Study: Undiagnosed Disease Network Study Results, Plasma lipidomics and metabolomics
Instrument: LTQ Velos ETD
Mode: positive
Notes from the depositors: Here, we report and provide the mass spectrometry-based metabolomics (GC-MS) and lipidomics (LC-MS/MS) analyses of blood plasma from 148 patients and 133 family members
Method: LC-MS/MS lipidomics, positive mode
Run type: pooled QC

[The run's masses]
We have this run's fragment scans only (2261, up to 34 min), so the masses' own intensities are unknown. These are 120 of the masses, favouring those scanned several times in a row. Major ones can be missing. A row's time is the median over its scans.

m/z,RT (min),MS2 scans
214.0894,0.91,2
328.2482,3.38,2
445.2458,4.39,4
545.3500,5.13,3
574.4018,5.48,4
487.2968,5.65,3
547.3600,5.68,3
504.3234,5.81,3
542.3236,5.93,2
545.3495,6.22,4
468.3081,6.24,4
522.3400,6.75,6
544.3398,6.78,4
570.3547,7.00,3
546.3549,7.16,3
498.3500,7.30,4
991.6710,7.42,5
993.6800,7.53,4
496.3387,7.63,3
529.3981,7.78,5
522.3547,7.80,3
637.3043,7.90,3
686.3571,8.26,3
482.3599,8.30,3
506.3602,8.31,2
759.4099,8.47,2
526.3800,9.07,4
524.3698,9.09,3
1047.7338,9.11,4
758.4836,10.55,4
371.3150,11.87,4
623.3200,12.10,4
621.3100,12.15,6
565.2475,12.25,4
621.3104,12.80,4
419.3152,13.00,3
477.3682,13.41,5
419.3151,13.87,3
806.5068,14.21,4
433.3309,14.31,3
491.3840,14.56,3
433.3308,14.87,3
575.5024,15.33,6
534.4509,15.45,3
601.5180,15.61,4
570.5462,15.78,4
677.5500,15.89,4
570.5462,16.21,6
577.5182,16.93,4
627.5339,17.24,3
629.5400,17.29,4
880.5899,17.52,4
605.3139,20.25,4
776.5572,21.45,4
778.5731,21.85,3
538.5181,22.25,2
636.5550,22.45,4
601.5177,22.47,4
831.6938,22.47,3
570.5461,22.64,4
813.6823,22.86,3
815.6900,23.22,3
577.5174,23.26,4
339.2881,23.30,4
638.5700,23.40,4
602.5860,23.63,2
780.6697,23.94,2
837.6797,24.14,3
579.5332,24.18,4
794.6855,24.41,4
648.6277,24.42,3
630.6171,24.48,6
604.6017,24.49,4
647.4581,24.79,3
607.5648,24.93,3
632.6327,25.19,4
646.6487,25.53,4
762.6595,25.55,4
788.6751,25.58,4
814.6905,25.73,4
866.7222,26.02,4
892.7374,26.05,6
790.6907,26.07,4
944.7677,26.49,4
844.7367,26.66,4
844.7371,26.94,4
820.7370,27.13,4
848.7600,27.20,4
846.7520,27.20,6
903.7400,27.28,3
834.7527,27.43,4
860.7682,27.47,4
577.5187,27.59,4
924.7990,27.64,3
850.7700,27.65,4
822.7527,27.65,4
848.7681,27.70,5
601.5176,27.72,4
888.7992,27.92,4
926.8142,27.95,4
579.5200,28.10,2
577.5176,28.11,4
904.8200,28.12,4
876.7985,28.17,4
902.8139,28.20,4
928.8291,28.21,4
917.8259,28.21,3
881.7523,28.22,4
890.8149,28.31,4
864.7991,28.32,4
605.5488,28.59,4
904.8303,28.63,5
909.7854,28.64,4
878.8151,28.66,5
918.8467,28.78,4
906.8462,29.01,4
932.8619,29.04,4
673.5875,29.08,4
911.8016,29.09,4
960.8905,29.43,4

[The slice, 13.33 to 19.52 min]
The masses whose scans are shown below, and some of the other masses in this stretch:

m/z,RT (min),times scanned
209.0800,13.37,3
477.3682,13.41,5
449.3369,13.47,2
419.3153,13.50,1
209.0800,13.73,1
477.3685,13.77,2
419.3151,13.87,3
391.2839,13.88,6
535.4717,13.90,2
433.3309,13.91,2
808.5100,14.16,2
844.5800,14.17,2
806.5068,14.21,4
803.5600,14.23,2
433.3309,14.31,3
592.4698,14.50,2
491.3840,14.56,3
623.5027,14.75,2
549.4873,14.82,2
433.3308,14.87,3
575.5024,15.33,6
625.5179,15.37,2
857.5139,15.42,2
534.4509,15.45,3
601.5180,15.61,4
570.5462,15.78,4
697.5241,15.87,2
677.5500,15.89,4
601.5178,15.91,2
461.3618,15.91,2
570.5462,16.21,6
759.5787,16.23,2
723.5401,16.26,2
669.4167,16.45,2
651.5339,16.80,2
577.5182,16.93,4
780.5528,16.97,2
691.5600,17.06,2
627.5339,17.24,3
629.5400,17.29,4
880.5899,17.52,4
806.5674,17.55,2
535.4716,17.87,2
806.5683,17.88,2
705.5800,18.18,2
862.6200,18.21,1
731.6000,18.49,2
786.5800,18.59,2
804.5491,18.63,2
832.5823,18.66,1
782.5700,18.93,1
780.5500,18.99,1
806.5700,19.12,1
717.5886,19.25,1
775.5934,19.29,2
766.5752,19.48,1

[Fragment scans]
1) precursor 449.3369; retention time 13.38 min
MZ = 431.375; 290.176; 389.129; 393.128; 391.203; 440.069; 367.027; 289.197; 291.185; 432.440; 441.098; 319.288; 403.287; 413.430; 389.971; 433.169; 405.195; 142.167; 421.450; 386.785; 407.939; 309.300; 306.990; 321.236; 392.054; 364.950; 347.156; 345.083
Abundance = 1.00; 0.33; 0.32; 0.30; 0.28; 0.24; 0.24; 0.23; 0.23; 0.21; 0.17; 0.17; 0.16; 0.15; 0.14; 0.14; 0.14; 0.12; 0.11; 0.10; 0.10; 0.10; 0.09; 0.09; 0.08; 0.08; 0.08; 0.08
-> Ion formula probably C26H45N2O4+. A better scan would help confirm this. Much of the strong signal is not assigned to this ion.

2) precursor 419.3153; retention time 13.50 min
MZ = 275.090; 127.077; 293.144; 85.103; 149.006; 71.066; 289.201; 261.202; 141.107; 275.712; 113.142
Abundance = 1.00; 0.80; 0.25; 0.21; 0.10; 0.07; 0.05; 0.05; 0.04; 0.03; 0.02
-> Ion formula probably C26H43O4+. A better scan would help confirm this. Much of the strong signal is not assigned to this ion.

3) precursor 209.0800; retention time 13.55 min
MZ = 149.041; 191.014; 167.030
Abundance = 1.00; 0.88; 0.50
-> Ion formula probably C11H13O4+. A better scan would help confirm this. Much of the strong signal is not assigned to this ion.

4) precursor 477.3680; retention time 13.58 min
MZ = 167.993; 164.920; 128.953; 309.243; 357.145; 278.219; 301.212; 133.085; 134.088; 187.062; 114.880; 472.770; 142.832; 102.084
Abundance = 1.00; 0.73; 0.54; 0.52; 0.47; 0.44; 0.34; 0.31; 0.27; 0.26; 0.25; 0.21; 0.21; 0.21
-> Ion formula probably C28H49N2O4+. A better scan would help confirm this.

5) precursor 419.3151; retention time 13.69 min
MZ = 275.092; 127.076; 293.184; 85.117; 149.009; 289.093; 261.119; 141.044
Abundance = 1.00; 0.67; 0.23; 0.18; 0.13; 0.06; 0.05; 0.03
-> Ion formula probably C26H43O4+. Much of the strong signal is not assigned to this ion.

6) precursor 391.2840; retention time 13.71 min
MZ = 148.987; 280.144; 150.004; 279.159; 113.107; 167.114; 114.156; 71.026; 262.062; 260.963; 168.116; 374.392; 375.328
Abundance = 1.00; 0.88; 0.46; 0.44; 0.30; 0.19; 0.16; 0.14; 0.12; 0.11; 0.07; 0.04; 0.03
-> The ion is C24H39O4+. A better scan would help confirm this. Much of the strong signal is not assigned to this ion.

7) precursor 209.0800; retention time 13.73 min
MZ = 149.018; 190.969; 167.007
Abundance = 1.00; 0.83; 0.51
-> Ion formula probably C11H13O4+. A better scan would help confirm this. Much of the strong signal is not assigned to this ion.

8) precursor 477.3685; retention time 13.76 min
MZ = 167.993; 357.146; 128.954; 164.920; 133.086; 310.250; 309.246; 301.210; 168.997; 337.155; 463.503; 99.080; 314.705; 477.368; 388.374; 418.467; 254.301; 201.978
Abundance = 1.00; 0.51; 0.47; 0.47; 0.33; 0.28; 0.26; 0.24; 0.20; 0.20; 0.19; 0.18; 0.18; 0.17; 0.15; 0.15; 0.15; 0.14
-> Ion formula probably C28H49N2O4+. A better scan would help confirm this.

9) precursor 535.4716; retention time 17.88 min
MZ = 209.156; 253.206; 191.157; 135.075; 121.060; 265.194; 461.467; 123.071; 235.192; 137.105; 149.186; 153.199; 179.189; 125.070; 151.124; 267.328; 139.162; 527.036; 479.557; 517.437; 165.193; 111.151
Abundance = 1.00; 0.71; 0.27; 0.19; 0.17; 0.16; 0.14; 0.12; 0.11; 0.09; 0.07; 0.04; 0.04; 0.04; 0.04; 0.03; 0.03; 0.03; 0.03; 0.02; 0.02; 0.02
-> The ion is C34H63O4+. A better scan would help confirm this.

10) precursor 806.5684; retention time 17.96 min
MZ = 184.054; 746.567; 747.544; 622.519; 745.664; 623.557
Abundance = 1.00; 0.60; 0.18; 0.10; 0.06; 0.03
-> Ion formula probably C46H81NO8P+. Much of the strong signal is not assigned to this ion.

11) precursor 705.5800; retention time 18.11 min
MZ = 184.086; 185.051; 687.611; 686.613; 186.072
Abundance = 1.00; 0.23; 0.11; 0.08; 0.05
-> Ion formula probably C40H82O7P+. A better scan would help confirm this. Confidence 0.54.

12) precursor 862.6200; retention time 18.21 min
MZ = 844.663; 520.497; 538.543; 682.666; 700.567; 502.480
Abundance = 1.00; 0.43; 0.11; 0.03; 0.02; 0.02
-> Ion formula probably C46H88NO13+. A better scan would help confirm this. Much of the strong signal is not assigned to this ion.

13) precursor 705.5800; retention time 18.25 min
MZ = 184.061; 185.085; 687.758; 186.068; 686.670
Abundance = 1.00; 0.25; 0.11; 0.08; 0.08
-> Ion formula probably C40H82O7P+. A better scan would help confirm this. Much of the strong signal is not assigned to this ion.

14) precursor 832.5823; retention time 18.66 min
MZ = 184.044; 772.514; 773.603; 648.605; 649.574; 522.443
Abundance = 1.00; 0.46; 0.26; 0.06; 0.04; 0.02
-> Ion formula probably C48H83NO8P+. Confidence 0.74. Class: Glycerophospholipids. A better scan would help confirm this.
Assigned peaks: 649.574: C41H77O5+

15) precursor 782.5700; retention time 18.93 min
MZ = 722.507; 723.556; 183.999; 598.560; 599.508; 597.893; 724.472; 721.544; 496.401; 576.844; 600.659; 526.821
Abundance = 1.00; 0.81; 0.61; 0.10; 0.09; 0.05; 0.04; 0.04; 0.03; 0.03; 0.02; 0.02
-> Ion formula probably C44H81NO8P+. A better scan would help confirm this.

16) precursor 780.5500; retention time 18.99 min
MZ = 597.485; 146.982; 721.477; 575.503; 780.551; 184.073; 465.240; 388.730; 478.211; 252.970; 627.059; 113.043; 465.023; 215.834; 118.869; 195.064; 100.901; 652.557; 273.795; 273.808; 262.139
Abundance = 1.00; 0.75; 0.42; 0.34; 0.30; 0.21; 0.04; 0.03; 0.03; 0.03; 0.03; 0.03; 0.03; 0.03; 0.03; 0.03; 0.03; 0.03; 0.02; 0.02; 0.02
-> Likely formula C42H80NO8P ([M+Na]+, ion C42H80NNaO8P+). Confidence 0.82. Class: Glycerophospholipids.
Assigned peaks: 146.982: C2H5NaO4P+; 721.477: C39H71NaO8P+ (C3H9N lost); 780.551: C42H80NNaO8P+ precursor

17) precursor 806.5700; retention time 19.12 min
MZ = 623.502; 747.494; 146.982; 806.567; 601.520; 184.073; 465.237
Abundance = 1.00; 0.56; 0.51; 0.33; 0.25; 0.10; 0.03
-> Probably PC 36:3, C44H82NO8P, as [M+Na]+. Confidence 0.84.
Assigned peaks: 146.982: C2H5NaO4P+; 601.520: C39H69O4+; 747.494: C41H73NaO8P+ (C3H9N lost); 806.567: C44H82NNaO8P+ precursor

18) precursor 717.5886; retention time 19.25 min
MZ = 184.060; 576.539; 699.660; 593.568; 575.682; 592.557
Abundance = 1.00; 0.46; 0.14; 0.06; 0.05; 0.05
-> Ion formula probably C40H82N2O6P+. A better scan would help confirm this.

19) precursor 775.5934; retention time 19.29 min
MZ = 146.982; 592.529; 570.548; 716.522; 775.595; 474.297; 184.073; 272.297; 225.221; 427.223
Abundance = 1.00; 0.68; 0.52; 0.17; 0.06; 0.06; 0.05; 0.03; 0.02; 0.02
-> Ion formula probably C42H84N2O8P+. A better scan would help confirm this. Confidence 0.78.
Assigned peaks: 184.073: C5H15NO4P+; 474.297: C24H45NO6P+; 592.529: C37H70NO4+; 716.522: C39H75NO8P+ (C3H9N lost); 775.595: C42H84N2O8P+ precursor

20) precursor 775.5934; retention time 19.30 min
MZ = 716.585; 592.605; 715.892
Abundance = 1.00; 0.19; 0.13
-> Ion formula probably C42H84N2O8P+. A better scan would help confirm this. Confidence 0.61.
Assigned peaks: 592.605: C39H78NO2+

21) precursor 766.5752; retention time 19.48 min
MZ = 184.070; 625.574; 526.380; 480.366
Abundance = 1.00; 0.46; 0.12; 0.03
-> Ion formula probably C44H81NO7P+.

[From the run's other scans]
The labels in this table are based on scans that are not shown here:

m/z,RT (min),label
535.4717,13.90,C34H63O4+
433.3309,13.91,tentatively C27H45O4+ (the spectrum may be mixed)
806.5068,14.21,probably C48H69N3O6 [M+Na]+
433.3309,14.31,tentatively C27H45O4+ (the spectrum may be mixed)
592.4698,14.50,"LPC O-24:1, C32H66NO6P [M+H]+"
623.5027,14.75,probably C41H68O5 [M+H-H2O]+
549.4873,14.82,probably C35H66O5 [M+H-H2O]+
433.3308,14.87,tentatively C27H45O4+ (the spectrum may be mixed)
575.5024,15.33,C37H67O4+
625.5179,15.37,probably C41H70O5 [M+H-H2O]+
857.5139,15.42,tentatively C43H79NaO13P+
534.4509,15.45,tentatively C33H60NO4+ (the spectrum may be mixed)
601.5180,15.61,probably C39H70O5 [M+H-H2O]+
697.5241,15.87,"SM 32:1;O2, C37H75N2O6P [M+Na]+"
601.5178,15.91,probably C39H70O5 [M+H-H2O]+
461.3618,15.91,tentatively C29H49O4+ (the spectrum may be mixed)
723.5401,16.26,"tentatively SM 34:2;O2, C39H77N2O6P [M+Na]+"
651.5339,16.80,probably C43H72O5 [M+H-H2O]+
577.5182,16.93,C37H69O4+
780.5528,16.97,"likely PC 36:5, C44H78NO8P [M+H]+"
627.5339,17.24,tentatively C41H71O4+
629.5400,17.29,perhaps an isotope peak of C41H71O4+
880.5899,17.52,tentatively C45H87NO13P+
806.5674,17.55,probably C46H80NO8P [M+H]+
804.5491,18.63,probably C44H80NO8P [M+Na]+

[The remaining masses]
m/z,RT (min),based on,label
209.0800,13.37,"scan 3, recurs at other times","tentatively C11H13O4+ (the spectrum may be mixed) (perhaps background, or a peak's tail)"
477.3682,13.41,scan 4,tentatively C28H49N2O4+
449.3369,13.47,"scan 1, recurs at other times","tentatively C26H45N2O4+ (the spectrum may be mixed) (perhaps background, or a peak's tail)"
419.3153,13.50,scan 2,tentatively C26H43O4+ (the spectrum may be mixed)
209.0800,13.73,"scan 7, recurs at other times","tentatively C11H13O4+ (the spectrum may be mixed) (perhaps background, or a peak's tail)"
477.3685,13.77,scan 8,tentatively C28H49N2O4+
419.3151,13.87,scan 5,tentatively C26H43O4+ (the spectrum may be mixed)
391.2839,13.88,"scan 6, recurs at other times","probably C24H39O4+ (the spectrum may be mixed) (perhaps background, or a peak's tail)"
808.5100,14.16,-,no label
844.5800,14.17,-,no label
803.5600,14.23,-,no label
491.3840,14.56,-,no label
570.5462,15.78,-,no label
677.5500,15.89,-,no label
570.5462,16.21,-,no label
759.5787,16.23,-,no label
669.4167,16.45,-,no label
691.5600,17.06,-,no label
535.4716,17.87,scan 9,probably C34H63O4+
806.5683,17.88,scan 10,tentatively C46H81NO8P+ (the spectrum may be mixed)
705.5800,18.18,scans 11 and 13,tentatively C40H82O7P+
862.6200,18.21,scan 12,tentatively C46H88NO13+ (the spectrum may be mixed)
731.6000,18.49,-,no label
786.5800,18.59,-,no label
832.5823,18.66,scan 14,tentatively C48H83NO8P+
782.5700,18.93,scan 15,tentatively C44H81NO8P+
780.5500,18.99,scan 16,probably C42H80NO8P [M+Na]+
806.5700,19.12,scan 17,"likely PC 36:3, C44H82NO8P [M+Na]+"
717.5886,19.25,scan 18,tentatively C40H82N2O6P+
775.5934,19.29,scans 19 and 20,tentatively C42H84N2O8P+
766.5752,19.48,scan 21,tentatively C44H81NO7P+